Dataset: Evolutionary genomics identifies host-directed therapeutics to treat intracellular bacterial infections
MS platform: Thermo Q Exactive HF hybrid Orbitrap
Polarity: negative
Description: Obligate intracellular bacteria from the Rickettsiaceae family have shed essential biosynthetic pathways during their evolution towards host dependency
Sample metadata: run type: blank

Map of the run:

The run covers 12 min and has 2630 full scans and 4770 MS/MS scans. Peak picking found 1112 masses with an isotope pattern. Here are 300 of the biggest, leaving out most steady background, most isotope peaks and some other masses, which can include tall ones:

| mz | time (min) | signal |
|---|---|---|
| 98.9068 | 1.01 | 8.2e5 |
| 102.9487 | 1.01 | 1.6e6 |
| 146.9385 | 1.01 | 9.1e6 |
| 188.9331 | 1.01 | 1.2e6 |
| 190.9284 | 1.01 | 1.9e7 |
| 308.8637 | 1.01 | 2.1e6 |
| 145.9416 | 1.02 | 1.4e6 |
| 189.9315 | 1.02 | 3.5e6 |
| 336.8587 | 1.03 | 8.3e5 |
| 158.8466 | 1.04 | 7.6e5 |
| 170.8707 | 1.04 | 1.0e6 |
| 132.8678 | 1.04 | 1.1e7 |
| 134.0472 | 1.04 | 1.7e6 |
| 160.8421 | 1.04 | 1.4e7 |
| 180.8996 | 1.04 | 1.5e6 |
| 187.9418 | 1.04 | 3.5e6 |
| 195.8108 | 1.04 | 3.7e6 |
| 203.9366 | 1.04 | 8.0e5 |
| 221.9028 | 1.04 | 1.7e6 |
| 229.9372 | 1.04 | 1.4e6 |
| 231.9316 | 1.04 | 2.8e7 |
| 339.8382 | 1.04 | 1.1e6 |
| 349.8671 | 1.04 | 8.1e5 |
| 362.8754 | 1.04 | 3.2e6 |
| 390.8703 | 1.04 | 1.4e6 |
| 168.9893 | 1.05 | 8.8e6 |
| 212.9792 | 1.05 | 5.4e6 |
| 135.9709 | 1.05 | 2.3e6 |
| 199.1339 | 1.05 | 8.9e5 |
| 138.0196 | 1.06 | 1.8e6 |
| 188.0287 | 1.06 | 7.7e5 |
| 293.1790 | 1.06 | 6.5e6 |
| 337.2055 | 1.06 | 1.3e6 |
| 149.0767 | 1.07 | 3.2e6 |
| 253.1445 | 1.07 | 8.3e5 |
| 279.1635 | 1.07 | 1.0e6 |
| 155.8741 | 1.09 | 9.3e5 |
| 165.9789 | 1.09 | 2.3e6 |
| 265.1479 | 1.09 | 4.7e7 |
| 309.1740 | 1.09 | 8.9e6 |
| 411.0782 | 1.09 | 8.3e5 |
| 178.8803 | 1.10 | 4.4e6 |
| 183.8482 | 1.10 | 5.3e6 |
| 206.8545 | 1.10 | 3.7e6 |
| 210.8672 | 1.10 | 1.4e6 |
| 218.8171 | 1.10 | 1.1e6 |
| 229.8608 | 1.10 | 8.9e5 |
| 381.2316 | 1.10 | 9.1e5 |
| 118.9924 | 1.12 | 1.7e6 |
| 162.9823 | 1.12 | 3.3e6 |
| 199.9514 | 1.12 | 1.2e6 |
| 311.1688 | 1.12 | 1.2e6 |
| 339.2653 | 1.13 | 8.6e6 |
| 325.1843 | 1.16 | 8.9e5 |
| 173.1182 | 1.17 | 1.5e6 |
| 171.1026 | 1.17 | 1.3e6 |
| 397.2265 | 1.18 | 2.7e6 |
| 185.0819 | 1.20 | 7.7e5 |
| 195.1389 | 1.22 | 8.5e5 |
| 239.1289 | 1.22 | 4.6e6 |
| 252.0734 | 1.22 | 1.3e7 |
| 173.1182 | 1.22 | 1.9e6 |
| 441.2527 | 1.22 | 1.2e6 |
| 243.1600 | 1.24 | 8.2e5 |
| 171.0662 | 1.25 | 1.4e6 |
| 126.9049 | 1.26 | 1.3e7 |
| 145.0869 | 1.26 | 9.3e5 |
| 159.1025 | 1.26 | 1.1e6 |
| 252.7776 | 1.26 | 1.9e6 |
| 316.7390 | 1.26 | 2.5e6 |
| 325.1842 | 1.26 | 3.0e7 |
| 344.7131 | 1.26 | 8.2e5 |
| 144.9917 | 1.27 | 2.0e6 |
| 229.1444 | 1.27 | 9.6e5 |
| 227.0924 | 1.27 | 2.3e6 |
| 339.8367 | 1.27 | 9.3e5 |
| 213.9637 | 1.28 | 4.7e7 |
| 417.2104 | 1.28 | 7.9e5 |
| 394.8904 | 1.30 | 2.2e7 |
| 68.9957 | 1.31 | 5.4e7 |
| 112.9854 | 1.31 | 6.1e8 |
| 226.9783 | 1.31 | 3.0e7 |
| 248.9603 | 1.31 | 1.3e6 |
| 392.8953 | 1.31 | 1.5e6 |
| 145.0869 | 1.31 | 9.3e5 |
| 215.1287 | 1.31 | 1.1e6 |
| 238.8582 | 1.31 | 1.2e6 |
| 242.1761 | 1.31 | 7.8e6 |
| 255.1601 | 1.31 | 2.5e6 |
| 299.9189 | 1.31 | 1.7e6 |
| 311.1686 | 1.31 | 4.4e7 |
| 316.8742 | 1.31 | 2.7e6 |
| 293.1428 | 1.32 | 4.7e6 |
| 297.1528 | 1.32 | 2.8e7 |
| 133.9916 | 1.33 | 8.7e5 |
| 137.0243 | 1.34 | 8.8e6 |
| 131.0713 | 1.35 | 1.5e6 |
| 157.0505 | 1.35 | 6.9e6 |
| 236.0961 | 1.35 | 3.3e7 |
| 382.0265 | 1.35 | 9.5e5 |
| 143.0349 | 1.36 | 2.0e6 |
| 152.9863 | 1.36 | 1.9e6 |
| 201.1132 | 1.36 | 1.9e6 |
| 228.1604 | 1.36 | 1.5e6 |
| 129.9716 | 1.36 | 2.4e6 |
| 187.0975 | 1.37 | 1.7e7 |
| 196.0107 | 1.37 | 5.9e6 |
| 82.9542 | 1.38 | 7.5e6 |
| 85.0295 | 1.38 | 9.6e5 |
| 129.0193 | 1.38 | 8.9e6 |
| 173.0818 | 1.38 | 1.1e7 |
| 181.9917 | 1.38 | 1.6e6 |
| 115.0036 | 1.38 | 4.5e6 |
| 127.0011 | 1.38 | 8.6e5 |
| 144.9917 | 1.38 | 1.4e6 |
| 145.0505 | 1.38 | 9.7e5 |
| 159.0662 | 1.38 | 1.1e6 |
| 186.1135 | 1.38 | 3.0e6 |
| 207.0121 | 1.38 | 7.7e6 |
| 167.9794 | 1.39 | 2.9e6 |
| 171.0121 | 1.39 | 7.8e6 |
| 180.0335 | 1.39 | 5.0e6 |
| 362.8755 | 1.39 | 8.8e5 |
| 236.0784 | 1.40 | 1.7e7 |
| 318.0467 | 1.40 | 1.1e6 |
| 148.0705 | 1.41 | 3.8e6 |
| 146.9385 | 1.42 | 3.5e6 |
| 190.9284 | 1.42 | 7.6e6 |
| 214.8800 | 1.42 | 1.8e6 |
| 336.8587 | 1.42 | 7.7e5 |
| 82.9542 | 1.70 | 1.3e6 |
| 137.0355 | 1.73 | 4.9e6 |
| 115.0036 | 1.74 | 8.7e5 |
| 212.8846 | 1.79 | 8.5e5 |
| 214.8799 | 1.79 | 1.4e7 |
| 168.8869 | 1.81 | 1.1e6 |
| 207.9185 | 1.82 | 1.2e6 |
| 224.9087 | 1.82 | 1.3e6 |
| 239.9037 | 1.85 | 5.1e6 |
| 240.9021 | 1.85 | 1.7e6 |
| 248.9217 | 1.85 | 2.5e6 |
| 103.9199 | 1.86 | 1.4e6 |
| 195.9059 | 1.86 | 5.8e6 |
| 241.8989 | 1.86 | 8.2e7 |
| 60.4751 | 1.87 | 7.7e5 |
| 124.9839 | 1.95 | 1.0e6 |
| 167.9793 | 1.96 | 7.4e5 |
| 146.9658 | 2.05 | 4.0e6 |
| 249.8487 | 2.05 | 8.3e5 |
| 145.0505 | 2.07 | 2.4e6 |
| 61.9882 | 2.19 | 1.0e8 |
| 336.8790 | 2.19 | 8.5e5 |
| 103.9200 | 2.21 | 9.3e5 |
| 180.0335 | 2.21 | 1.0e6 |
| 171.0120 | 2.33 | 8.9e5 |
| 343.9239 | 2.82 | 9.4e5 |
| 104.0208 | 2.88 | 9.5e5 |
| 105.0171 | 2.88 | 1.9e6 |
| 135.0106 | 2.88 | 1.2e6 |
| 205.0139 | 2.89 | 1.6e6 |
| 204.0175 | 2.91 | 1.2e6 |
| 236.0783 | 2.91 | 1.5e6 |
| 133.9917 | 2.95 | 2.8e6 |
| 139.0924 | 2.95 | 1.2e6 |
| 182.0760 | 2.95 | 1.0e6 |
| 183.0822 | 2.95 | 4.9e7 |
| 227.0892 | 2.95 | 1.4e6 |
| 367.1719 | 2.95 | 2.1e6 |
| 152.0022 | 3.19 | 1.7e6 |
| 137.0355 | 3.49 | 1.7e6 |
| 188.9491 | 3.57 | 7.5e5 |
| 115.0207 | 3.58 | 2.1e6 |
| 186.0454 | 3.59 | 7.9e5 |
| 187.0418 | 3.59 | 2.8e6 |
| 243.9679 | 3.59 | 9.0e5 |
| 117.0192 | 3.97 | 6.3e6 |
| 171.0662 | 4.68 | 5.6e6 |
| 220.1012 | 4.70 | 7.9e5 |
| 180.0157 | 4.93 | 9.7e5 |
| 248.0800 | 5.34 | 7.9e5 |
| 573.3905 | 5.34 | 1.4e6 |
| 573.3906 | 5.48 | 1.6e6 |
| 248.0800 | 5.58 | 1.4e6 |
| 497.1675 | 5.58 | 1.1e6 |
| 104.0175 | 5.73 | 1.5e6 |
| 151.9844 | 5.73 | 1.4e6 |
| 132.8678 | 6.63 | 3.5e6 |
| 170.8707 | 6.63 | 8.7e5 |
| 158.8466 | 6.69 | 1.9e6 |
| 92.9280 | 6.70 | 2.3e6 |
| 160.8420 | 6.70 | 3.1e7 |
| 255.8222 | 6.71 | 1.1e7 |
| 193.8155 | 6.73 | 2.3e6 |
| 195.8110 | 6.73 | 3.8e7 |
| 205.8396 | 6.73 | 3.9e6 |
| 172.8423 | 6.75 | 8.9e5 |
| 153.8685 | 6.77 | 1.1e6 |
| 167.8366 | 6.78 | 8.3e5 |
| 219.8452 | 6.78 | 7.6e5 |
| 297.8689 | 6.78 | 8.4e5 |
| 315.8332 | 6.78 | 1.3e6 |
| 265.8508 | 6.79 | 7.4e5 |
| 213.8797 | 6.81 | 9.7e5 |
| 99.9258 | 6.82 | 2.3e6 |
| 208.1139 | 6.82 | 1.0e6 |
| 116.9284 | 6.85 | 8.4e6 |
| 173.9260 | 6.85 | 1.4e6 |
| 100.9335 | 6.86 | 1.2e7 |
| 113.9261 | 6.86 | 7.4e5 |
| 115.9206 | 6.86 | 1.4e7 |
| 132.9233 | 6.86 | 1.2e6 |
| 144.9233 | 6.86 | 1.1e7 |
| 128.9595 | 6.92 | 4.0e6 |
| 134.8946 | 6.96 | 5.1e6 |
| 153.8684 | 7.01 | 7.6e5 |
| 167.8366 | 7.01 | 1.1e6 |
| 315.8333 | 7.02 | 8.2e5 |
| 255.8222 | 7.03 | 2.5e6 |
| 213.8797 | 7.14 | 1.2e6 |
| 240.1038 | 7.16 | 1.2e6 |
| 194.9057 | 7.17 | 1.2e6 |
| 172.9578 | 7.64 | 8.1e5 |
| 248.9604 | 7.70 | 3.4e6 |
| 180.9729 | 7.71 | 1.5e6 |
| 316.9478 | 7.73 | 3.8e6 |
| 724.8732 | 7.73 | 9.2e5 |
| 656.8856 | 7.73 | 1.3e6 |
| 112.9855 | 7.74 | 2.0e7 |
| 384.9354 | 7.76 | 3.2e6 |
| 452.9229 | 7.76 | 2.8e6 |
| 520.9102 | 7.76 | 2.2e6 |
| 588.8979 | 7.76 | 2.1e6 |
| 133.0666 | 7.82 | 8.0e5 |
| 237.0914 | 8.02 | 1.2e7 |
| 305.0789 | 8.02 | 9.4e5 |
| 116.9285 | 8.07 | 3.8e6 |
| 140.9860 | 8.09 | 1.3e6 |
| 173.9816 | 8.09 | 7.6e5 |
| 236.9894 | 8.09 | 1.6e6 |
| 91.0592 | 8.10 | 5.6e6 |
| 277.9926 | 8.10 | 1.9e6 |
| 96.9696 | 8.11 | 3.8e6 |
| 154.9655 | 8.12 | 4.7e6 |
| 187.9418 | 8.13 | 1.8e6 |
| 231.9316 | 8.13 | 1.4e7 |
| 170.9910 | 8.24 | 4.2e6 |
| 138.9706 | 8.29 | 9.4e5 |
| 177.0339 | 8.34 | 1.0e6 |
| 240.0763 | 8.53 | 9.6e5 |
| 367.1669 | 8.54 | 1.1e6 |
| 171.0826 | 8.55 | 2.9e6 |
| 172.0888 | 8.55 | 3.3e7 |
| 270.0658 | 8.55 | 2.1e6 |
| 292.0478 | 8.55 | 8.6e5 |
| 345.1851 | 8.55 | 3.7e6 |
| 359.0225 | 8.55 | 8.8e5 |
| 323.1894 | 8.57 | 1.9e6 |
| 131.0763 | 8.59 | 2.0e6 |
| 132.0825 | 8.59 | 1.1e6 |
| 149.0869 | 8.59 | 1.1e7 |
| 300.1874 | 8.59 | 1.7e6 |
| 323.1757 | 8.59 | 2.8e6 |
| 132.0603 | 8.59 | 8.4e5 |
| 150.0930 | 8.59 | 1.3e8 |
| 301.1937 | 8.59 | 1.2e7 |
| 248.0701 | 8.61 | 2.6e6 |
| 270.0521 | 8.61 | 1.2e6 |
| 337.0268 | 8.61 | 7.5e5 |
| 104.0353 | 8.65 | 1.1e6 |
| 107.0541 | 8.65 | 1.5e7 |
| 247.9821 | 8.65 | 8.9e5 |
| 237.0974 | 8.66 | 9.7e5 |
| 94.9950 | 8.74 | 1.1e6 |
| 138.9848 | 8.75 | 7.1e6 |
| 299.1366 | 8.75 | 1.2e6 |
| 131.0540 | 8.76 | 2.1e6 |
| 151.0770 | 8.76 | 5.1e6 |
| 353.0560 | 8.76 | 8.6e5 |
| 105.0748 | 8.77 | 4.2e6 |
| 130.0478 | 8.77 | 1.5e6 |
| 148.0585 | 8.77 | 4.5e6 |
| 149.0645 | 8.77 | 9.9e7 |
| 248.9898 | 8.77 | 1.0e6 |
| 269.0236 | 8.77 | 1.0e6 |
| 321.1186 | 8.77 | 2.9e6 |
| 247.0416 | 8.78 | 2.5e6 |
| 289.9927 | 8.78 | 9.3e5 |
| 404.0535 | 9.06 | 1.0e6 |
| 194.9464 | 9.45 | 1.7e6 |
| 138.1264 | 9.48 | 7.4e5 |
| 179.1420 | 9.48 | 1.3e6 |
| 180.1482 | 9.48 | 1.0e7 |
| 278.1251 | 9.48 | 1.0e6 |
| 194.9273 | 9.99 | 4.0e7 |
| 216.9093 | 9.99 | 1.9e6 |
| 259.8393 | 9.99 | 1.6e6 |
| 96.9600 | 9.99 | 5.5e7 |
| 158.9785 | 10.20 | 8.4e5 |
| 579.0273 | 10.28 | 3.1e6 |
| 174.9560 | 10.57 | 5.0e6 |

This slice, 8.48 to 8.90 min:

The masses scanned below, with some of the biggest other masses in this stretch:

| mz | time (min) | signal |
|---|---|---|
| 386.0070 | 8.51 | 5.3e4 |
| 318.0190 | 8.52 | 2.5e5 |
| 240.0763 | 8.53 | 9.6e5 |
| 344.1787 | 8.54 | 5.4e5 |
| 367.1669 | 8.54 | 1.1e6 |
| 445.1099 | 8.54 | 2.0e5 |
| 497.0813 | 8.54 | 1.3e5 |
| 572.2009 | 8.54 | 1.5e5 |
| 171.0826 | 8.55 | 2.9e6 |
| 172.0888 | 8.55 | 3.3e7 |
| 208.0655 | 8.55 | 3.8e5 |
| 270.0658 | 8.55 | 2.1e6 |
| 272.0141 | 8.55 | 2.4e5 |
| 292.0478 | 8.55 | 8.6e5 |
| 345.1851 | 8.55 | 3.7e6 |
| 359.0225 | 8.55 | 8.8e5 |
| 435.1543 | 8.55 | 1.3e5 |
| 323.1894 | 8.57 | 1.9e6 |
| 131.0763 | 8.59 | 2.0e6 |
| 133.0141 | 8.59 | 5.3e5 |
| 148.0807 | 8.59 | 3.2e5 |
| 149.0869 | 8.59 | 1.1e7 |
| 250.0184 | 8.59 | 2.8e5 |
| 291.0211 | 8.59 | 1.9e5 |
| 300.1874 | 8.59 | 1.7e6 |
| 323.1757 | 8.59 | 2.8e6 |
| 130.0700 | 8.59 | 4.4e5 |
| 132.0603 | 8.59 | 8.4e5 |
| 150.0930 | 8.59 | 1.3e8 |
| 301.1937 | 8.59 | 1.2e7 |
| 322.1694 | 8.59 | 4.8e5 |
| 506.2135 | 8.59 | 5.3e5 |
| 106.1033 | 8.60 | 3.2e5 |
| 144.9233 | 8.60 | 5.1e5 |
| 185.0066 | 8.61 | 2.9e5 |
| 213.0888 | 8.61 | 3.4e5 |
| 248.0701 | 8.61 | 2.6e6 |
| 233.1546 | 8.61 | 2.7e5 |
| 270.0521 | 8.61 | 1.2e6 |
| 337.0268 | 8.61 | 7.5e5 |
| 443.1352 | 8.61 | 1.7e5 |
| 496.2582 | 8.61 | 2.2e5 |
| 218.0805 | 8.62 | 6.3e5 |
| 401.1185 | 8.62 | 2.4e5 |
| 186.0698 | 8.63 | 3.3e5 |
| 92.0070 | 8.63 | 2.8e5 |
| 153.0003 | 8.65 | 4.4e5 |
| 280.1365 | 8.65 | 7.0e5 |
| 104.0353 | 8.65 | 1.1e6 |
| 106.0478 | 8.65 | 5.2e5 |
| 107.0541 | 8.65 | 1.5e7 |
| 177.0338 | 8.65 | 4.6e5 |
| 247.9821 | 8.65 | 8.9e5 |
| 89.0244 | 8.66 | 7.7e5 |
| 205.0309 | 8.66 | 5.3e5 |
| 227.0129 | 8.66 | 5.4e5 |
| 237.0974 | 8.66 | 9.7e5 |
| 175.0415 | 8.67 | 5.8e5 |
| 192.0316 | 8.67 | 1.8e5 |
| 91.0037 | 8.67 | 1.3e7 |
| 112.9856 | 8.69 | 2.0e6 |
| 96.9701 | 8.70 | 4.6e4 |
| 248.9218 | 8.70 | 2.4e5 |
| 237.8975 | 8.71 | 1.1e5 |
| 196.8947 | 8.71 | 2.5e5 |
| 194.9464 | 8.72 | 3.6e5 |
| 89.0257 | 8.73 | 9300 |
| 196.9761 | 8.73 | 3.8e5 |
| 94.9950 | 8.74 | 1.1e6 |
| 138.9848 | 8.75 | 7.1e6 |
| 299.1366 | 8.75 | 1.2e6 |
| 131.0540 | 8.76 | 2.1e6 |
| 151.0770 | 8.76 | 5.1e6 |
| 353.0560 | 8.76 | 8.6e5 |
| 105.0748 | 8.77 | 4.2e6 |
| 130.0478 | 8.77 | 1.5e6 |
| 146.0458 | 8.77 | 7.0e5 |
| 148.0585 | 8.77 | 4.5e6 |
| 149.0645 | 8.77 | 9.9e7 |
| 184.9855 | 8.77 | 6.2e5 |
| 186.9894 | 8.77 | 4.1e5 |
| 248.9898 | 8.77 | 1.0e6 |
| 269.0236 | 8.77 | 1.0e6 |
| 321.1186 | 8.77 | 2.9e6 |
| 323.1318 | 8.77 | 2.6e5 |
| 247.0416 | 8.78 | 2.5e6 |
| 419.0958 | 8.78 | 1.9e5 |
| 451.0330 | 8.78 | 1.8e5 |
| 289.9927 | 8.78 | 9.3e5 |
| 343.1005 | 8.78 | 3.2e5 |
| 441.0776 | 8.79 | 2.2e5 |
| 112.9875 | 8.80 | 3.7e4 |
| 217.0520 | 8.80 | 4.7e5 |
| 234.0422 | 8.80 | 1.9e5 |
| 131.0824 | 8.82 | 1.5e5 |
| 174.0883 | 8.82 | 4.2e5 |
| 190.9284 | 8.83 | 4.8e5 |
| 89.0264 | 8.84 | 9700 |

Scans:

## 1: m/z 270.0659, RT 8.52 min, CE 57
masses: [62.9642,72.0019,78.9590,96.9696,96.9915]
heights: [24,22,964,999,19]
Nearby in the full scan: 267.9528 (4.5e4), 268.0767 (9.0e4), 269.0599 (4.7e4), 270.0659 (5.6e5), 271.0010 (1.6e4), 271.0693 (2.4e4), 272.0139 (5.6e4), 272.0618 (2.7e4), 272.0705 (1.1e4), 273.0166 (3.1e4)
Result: Candidate ion formulas, none certain: C8H18NO5P2-, score 0.28.

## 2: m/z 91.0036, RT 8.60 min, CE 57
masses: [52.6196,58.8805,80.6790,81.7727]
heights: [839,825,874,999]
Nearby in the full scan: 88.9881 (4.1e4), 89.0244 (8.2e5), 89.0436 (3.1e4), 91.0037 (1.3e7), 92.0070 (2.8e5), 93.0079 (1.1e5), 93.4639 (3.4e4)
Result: Best ion formula, uncertain: C2H3O4-. This scan alone may not settle the call. Much of the strong signal is not assigned to this ion.

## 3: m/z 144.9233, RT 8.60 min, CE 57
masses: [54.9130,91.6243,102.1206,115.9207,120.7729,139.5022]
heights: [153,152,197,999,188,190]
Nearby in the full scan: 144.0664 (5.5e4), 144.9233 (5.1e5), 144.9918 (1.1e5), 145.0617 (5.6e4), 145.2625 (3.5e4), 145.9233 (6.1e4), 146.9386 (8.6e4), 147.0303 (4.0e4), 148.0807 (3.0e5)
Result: Likely inorganic or metal-containing ion. This scan alone may not settle the call.

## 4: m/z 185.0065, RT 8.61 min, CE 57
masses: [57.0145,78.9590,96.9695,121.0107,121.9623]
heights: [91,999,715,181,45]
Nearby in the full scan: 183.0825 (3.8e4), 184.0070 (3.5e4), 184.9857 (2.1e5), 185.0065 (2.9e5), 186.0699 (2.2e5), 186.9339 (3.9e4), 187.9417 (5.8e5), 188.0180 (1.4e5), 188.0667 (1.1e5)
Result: Likely inorganic or metal-containing ion.

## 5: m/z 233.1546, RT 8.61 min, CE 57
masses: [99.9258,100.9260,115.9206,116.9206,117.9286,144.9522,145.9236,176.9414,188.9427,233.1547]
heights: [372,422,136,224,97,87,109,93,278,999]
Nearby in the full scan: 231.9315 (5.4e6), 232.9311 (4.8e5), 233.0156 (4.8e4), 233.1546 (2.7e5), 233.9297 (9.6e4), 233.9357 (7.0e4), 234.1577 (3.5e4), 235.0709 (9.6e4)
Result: Likely inorganic or metal-containing ion. The spectrum may be mixed.

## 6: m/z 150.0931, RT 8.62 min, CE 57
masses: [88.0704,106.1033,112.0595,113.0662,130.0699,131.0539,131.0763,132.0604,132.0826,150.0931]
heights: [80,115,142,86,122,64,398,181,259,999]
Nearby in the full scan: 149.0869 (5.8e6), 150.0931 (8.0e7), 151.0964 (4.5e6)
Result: Neutral losses: H2O to 132.0826, CO2 to 106.1033.

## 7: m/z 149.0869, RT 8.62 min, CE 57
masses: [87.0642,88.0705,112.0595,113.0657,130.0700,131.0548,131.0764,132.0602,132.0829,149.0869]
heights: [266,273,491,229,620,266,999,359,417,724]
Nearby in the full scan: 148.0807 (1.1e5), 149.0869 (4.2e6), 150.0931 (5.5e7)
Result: Neutral losses: NH3 to 132.0602, H2O to 131.0764.

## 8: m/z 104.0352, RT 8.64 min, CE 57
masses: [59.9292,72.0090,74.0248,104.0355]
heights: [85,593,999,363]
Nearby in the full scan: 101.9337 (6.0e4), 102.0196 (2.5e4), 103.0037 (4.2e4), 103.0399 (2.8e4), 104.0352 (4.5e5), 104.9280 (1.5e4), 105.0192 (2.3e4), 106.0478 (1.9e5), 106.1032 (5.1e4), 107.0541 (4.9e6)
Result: Likely formula C3H7NO3 ([M-H]-, ion C3H6NO3-).
Peak formulas, by exact mass: m/z 72.0090 C2H2NO2- (CH4O lost); m/z 74.0248 C2H4NO2- (CH2O lost); m/z 104.0355 C3H6NO3- precursor
Structure candidates for C3H7NO3 [M-H]-, most likely first: SERINE, NC(CO)C(=O)O, p=48%; 2,3-dihydroxypropanamide, NC(=O)C(O)CO, p=15%; something else, p=37%

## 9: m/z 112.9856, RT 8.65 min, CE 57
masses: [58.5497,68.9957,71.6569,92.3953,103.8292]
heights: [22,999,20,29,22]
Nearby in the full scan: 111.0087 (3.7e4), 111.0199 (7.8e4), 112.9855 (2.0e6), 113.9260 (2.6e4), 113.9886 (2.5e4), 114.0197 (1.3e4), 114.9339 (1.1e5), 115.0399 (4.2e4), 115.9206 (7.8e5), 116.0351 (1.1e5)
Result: Likely formula C2HF3O2 ([M-H]-, ion C2F3O2-). This scan alone may not settle the call.
Peak formulas, by exact mass: m/z 68.9957 CF3- (CO2 lost)
Structure candidates for C2HF3O2 [M-H]-, most likely first: Trifluoroacetic acid, O=C(O)C(F)(F)F, p=44%; 2,2-difluoro-2-hydroxyacetyl fluoride, O=C(F)C(O)(F)F, p=12%; fluoro 2,2-difluoroacetate, O=C(OF)C(F)F, p=3%; something else, p=41%

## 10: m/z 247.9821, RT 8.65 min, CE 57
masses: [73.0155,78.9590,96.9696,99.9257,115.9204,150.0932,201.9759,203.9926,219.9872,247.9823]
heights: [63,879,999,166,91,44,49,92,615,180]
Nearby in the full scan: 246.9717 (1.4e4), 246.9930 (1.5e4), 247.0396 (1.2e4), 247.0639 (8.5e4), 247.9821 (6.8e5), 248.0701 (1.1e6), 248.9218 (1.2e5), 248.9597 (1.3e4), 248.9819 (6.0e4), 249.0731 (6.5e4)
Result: Likely inorganic or metal-containing ion. The spectrum may be mixed.

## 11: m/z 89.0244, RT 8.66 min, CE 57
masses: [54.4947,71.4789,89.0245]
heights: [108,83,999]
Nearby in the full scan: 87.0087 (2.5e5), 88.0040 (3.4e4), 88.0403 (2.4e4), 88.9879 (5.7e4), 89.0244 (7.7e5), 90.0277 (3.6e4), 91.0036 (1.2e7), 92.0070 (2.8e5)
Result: Best ion formula, uncertain: C3H5O3-. This scan alone may not settle the call.

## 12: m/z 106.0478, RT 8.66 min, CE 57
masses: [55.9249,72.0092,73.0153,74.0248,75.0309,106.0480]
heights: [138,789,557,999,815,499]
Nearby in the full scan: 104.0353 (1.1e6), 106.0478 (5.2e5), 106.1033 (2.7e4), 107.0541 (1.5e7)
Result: No confident match or formula.

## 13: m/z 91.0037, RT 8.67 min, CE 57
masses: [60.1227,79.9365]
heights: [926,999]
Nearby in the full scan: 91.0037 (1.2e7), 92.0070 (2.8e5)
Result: Best ion formula, uncertain: C2H3O4-. This scan alone may not settle the call. Much of the strong signal is not assigned to this ion.

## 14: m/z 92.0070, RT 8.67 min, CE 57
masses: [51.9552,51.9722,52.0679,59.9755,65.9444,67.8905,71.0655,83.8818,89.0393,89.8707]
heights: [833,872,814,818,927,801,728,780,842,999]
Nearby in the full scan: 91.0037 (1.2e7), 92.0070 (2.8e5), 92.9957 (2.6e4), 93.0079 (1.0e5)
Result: Likely inorganic or metal-containing ion.

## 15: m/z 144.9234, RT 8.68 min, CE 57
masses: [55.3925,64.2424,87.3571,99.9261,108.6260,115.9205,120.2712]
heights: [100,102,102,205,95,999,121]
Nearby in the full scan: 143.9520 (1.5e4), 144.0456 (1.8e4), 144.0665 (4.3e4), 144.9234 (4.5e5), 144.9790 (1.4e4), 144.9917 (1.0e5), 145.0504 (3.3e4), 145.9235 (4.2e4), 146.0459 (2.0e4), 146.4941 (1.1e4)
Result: Likely inorganic or metal-containing ion.

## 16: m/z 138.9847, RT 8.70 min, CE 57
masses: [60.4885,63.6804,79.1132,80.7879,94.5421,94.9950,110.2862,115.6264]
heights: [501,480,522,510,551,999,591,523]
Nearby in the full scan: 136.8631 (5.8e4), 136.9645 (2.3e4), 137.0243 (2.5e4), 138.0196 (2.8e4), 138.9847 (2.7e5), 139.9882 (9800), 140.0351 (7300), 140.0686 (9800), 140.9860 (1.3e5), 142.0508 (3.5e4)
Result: The ion is C3HF2O4-. This scan alone may not settle the call. Much of the strong signal is not assigned to this ion.

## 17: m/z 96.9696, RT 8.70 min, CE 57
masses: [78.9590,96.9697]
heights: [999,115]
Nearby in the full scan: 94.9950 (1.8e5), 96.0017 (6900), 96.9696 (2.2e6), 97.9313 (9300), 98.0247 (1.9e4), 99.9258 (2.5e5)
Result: The ion is H2O4P-. May be an in-source fragment.
Peak formulas, by exact mass: m/z 78.9590 O3P- (H2O lost); m/z 96.9697 H2O4P- precursor

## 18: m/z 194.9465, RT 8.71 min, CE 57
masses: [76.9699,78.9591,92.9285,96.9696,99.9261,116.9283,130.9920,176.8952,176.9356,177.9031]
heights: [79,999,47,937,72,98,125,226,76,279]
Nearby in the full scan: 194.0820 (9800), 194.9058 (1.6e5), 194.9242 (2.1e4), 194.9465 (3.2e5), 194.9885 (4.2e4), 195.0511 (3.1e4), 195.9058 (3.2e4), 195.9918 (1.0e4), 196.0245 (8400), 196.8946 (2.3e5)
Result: Likely inorganic or metal-containing ion.

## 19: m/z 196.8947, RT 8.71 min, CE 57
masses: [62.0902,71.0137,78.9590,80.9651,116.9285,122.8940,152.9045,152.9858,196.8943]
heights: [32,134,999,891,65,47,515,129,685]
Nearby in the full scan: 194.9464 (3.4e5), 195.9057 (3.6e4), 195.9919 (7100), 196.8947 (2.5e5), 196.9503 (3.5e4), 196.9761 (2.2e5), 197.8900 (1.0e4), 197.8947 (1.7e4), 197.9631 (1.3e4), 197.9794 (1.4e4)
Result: Likely inorganic or metal-containing ion. The spectrum may be mixed.

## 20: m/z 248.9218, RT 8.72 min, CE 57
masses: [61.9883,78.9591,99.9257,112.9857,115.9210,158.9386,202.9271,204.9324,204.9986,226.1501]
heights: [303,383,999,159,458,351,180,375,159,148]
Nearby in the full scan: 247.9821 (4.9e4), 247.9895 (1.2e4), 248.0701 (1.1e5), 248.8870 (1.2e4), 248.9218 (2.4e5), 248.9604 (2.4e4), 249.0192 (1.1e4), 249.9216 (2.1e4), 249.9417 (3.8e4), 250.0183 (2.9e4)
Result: Likely inorganic or metal-containing ion.

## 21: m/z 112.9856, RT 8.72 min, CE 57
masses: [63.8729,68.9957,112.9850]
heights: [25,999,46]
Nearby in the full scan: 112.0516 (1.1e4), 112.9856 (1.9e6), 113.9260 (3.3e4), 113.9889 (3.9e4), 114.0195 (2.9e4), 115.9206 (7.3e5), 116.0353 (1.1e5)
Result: Likely formula C2HF3O2 ([M-H]-, ion C2F3O2-). Likely class: Carboxylic acids and derivatives. This scan alone may not settle the call.
Peak formulas, by exact mass: m/z 68.9957 CF3- (CO2 lost); m/z 112.9850 C2F3O2- precursor
Structure candidates for C2HF3O2 [M-H]-, most likely first: Trifluoroacetic acid, O=C(O)C(F)(F)F, p=44%; 2,2-difluoro-2-hydroxyacetyl fluoride, O=C(F)C(O)(F)F, p=12%; fluoro 2,2-difluoroacetate, O=C(OF)C(F)F, p=3%; something else, p=41%

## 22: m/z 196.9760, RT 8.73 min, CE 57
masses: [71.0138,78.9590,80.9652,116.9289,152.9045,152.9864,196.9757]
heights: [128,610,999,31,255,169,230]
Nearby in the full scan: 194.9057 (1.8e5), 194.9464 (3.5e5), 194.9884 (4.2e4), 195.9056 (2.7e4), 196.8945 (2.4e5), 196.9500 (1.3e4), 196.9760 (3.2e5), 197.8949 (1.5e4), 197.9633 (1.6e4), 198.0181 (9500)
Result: Tentatively Sulfosuccinic acid, O=C(O)CC(C(=O)O)S(=O)(=O)O (C4H6O7S, [M-H]-).
Peak formulas, by exact mass: m/z 71.0138 C3H3O2- (CH2O5S lost); m/z 80.9652 HO3S- (C4H4O4 lost); m/z 152.9864 C3H5O5S- (CO2 lost); m/z 196.9757 C4H5O7S- precursor
Structure candidates for C4H6O7S [M-H]-, most likely first: Sulfosuccinic acid, O=C(O)CC(C(=O)O)S(=O)(=O)O, p=52%; 2-(sulfomethyl)propanedioic acid, O=C(O)C(CS(=O)(=O)O)C(=O)O, p=7%; something else, p=41%

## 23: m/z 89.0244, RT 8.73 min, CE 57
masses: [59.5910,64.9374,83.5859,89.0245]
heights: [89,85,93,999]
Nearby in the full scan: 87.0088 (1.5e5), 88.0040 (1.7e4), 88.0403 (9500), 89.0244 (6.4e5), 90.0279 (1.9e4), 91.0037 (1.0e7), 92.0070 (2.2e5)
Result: Best ion formula, uncertain: C3H5O3-. This scan alone may not settle the call.

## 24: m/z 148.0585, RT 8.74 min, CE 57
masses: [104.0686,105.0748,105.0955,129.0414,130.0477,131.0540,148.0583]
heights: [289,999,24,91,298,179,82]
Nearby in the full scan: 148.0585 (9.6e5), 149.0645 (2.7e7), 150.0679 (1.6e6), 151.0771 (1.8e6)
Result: Neutral losses: H2O to 130.0477, CO2 to 104.0686.

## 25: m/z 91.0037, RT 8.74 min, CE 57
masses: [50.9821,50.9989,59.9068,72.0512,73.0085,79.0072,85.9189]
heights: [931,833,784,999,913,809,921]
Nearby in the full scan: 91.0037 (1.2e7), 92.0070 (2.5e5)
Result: Best ion formula, uncertain: C2H3O4-. This scan alone may not settle the call. Much of the strong signal is not assigned to this ion.

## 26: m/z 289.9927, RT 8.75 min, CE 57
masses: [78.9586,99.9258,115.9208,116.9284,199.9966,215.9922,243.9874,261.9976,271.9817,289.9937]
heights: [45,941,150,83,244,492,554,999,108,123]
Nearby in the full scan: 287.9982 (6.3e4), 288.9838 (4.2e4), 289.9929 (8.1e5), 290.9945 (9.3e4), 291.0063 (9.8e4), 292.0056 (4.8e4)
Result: Neutral losses: H2O to 271.9817, CO to 261.9976, CH2O2 to 243.9874, C2H2O3 to 215.9922.

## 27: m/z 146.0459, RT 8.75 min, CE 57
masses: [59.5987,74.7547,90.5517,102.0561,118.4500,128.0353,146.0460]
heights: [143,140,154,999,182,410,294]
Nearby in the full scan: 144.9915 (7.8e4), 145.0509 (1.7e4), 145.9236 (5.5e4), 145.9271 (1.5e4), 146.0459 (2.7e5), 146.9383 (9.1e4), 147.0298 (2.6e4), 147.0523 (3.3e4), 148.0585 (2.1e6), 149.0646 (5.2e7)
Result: C5H9NO4, seen as [M-H]-; assigned to glutamic acid, NC(CCC(=O)O)C(=O)O.
Peak formulas, by exact mass: m/z 102.0561 C4H8NO2- (CO2 lost); m/z 128.0353 C5H6NO3- (H2O lost); m/z 146.0460 C5H8NO4- precursor
Structure candidates for C5H9NO4 [M-H]-, most likely first: glutamic acid, NC(CCC(=O)O)C(=O)O, p=96%; something else, p=4%

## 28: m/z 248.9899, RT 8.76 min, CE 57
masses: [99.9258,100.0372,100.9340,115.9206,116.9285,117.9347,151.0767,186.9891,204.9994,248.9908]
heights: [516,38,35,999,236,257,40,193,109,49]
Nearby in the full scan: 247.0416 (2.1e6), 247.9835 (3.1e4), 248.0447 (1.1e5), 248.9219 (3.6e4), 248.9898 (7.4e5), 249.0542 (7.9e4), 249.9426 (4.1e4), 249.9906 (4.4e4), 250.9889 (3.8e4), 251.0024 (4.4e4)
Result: Likely inorganic or metal-containing ion.

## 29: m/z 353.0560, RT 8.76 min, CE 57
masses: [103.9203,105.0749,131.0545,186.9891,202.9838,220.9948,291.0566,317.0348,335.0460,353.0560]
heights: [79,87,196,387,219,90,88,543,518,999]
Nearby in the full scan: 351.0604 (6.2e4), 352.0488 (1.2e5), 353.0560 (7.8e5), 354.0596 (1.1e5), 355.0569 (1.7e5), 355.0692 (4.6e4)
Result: Neutral losses: H2O to 335.0460, 2 H2O to 317.0348.

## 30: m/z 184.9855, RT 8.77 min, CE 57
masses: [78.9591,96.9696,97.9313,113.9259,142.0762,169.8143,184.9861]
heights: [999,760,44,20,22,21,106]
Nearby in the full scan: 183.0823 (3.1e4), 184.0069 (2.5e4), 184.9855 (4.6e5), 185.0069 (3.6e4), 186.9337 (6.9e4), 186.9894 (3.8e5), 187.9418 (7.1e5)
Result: Likely formula C3H7O7P ([M-H]-, ion C3H6O7P-).
Peak formulas, by exact mass: m/z 78.9591 O3P- (C3H6O4 lost); m/z 96.9696 H2O4P- (C3H4O3 lost); m/z 184.9861 C3H6O7P- precursor
Structure candidates for C3H7O7P [M-H]-, most likely first: 2-phosphoglyceric acid, O=C(O)C(CO)OP(=O)(O)O, p=27%; 3-phosphoglyceric acid, O=C(O)C(O)COP(=O)(O)O, p=27%; phosphono 2,3-dihydroxypropanoate, O=C(OP(=O)(O)O)C(O)CO, p=10%; something else, p=36%

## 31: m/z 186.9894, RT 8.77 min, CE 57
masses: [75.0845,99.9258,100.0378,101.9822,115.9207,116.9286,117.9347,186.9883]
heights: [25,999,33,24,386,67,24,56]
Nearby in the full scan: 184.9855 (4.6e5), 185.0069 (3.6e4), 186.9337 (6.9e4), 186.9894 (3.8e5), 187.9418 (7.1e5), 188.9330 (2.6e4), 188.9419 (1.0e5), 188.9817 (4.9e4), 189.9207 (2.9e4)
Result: Likely inorganic or metal-containing ion.

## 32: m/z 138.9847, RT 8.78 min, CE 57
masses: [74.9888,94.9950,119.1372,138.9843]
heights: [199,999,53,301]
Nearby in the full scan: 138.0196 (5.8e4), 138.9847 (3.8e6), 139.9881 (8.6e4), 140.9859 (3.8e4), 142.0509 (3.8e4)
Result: Likely formula C3H2F2O4 ([M-H]-, ion C3HF2O4-).
Peak formulas, by exact mass: m/z 74.9888 C2FO2- (CHFO2 lost); m/z 94.9950 C2HF2O2- (CO2 lost); m/z 138.9843 C3HF2O4- precursor
Structure candidates for C3H2F2O4 [M-H]-, most likely first: 2,2-difluoropropanedioic acid, O=C(O)C(F)(F)C(=O)O, p=45%; something else, p=55%

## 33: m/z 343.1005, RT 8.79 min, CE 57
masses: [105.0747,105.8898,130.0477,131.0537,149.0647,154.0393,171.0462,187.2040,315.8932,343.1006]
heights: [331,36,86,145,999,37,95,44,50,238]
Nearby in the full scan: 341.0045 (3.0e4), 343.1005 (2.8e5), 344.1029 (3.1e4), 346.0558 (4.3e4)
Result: Candidate ion formulas, none certain: C19H19O4S-, score 0.24.

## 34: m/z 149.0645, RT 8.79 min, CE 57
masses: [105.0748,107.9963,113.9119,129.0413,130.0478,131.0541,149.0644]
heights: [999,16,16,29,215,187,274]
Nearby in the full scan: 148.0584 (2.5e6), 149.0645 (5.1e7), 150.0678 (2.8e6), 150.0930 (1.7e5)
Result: Neutral losses: H2O to 131.0541, CO2 to 105.0748. Candidate ion formulas, none certain: C6H13O2S-, score 0.43.

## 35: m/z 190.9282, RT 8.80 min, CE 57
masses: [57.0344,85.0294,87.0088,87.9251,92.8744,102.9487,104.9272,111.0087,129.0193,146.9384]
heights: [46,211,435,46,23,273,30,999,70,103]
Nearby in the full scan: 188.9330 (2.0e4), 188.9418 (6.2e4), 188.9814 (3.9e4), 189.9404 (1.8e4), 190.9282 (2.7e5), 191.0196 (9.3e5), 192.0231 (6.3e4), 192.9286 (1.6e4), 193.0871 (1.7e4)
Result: Likely inorganic or metal-containing ion. The spectrum may be mixed.

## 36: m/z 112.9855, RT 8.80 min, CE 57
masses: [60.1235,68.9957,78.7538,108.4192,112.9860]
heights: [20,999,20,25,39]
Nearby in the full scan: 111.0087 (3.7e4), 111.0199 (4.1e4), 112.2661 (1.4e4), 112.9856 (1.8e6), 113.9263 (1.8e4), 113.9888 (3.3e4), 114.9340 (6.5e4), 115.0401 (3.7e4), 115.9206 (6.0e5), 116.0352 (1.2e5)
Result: Tentatively Trifluoroacetic acid, O=C(O)C(F)(F)F (C2HF3O2, [M-H]-). Likely class: Carboxylic acids and derivatives. This scan alone may not settle the call.
Peak formulas, by exact mass: m/z 68.9957 CF3- (CO2 lost); m/z 112.9860 C2F3O2- precursor
Structure candidates for C2HF3O2 [M-H]-, most likely first: Trifluoroacetic acid, O=C(O)C(F)(F)F, p=54%; 2,2-difluoro-2-hydroxyacetyl fluoride, O=C(F)C(O)(F)F, p=9%; 3,3,4-trifluorodioxetane, FC1OOC1(F)F, p=4%; something else, p=33%

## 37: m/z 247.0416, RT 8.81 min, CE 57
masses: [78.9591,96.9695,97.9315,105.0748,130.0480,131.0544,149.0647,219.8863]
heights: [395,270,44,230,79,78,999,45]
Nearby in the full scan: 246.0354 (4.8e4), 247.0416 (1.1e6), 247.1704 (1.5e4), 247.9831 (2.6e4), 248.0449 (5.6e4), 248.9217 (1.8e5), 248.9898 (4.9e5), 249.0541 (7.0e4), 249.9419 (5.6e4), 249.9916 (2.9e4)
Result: Neutral losses: H3PO4 to 149.0647. Candidate ion formulas, none certain: C6H16O6PS-, score 0.19.

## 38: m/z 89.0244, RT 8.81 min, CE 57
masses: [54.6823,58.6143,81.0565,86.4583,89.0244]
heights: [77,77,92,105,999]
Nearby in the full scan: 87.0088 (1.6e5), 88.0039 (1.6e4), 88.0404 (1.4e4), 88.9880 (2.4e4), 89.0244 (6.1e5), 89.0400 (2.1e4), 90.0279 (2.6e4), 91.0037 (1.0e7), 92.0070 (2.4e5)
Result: Best ion formula, uncertain: C3H5O3-. This scan alone may not settle the call.

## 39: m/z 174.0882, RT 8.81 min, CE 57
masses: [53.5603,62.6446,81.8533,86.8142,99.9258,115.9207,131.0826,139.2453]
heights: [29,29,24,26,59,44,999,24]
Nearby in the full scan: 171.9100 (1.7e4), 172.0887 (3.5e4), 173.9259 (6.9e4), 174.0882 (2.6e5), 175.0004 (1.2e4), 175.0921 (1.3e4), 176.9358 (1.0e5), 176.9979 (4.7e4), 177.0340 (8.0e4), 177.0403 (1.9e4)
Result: Likely Citrulline, NC(=O)NCCCC(N)C(=O)O (C6H13N3O3, [M-H]-).
Peak formulas, by exact mass: m/z 131.0826 C5H11N2O2- (HNCO lost)
Structure candidates for C6H13N3O3 [M-H]-, most likely first: Citrulline, NC(=O)NCCCC(N)C(=O)O, p=88%; something else, p=12%

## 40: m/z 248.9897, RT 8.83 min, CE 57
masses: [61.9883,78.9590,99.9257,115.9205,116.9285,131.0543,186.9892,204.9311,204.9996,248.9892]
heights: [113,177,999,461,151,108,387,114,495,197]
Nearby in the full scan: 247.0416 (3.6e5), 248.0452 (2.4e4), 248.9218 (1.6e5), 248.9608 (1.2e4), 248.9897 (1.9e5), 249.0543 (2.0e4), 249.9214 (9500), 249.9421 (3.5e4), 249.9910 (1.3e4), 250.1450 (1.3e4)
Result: Likely inorganic or metal-containing ion. This scan alone may not settle the call. The spectrum may be mixed.

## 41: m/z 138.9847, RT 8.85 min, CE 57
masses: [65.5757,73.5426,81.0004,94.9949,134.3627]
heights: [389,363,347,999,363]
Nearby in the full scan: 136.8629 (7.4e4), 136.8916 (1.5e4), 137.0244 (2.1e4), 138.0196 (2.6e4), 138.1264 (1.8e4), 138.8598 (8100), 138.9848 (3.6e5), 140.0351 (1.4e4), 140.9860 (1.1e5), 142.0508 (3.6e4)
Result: The ion is C3HF2O4-. This scan alone may not settle the call. Much of the strong signal is not assigned to this ion.

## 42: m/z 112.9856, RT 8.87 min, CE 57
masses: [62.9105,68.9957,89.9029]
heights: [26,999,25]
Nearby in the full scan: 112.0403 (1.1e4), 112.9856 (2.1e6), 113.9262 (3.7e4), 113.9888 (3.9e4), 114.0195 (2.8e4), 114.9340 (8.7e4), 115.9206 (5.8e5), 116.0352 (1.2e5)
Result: Tentatively Trifluoroacetic acid, O=C(O)C(F)(F)F (C2HF3O2, [M-H]-). Likely class: Carboxylic acids and derivatives.
Peak formulas, by exact mass: m/z 68.9957 CF3- (CO2 lost)
Structure candidates for C2HF3O2 [M-H]-, most likely first: Trifluoroacetic acid, O=C(O)C(F)(F)F, p=60%; 2,2-difluoro-2-hydroxyacetyl fluoride, O=C(F)C(O)(F)F, p=10%; 3,3,4-trifluorodioxetane, FC1OOC1(F)F, p=4%; something else, p=26%

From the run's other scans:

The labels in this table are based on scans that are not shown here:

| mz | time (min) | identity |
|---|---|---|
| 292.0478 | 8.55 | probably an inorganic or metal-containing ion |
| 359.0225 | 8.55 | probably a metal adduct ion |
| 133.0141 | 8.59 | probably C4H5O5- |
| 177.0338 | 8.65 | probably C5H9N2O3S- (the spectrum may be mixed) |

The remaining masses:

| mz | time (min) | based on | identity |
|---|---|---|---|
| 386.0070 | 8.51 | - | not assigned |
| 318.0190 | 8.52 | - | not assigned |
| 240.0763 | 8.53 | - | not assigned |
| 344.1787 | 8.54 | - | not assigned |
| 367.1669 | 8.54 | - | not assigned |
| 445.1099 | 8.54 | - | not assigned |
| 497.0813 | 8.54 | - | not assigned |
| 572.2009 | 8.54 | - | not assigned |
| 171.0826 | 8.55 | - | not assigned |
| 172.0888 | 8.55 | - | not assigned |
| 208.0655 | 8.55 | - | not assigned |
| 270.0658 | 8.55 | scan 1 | not assigned |
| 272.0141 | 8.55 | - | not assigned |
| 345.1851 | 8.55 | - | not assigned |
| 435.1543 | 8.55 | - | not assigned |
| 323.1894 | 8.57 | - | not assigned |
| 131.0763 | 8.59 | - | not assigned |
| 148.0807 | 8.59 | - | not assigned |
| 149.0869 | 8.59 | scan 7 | not assigned |
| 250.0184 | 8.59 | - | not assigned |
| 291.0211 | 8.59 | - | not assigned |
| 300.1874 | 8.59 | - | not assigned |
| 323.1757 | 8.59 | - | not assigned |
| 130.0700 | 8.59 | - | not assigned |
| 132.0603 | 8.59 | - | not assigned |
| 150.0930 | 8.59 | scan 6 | not assigned |
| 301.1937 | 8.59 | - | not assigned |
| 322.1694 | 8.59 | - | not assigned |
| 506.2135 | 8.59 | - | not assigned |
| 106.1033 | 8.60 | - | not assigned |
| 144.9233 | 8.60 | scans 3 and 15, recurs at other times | probably an inorganic or metal-containing ion (perhaps background, or a peak's tail) |
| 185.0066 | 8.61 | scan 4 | probably an inorganic or metal-containing ion |
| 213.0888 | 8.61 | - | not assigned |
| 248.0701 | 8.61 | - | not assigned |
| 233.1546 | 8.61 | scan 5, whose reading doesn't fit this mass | not assigned |
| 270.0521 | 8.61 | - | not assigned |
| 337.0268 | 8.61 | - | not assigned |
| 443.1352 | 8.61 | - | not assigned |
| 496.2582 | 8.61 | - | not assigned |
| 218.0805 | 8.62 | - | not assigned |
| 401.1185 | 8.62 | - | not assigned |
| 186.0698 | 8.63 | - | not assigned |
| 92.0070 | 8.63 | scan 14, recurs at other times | probably an inorganic or metal-containing ion (perhaps background, or a peak's tail) |
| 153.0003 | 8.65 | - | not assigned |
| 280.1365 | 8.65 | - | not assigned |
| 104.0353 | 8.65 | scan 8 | probably C3H7NO3 [M-H]- |
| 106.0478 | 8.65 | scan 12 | not assigned |
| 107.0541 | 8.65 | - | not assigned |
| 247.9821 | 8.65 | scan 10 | probably an inorganic or metal-containing ion |
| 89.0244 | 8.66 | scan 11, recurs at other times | tentatively C3H5O3- (perhaps background, or a peak's tail) |
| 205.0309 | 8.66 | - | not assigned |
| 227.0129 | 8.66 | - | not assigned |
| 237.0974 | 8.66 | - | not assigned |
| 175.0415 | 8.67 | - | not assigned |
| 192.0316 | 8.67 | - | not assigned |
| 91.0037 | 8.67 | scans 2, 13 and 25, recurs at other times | tentatively C2H3O4- (the spectrum may be mixed) (perhaps background, or a peak's tail) |
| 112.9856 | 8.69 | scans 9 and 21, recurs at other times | probably C2HF3O2 [M-H]- (perhaps background, or a peak's tail) |
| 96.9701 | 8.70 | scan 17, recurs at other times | probably H2O4P- (perhaps background, or a peak's tail) |
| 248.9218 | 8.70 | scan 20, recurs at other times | probably an inorganic or metal-containing ion (perhaps background, or a peak's tail) |
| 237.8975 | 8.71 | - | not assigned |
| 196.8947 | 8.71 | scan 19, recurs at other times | probably an inorganic or metal-containing ion (perhaps background, or a peak's tail) |
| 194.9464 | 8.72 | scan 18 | probably an inorganic or metal-containing ion |
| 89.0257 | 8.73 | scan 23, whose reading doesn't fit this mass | not assigned |
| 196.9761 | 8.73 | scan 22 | tentatively Sulfosuccinic acid, C4H6O7S [M-H]-, usually a lab contaminant |
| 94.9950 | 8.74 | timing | probably an in-source fragment of the molecule that gives 138.9848 (C3H2F2O4) |
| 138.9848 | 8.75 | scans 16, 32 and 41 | probably C3H2F2O4 [M-H]- |
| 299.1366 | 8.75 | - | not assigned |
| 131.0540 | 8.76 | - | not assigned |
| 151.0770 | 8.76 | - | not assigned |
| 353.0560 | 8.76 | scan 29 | not assigned |
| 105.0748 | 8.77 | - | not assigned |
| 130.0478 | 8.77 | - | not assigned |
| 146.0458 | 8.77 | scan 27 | glutamic acid, C5H9NO4 [M-H]- |
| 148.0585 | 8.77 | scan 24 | not assigned |
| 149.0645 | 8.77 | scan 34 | not assigned |
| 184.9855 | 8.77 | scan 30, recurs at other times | probably C3H7O7P [M-H]- (perhaps background, or a peak's tail) |
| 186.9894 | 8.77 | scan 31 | probably an inorganic or metal-containing ion |
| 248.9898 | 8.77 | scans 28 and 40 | probably an inorganic or metal-containing ion |
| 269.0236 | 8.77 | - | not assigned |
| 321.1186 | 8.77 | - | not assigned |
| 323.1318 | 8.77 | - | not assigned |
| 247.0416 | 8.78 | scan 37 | not assigned |
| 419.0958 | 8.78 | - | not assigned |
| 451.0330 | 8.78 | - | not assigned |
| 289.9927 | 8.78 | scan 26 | not assigned |
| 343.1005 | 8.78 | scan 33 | not assigned |
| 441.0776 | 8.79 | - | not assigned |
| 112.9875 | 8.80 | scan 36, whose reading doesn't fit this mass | not assigned |
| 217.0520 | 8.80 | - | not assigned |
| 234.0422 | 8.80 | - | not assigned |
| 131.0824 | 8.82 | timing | probably an in-source fragment of the molecule that gives 174.0883 (likely Citrulline) |
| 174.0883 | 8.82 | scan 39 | likely Citrulline, C6H13N3O3 [M-H]- |
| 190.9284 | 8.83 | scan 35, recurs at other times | probably an inorganic or metal-containing ion (perhaps background, or a peak's tail) |
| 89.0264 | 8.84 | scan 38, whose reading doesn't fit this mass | not assigned |

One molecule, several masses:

- At 8.75 min, 2 masses probably come from one molecule, C3H2F2O4: 138.9848 [M-H]- and 94.9950 fragment.
- At 8.82 min, 2 masses probably come from one molecule, likely Citrulline (C6H13N3O3): 174.0883 [M-H]- and 131.0824 fragment.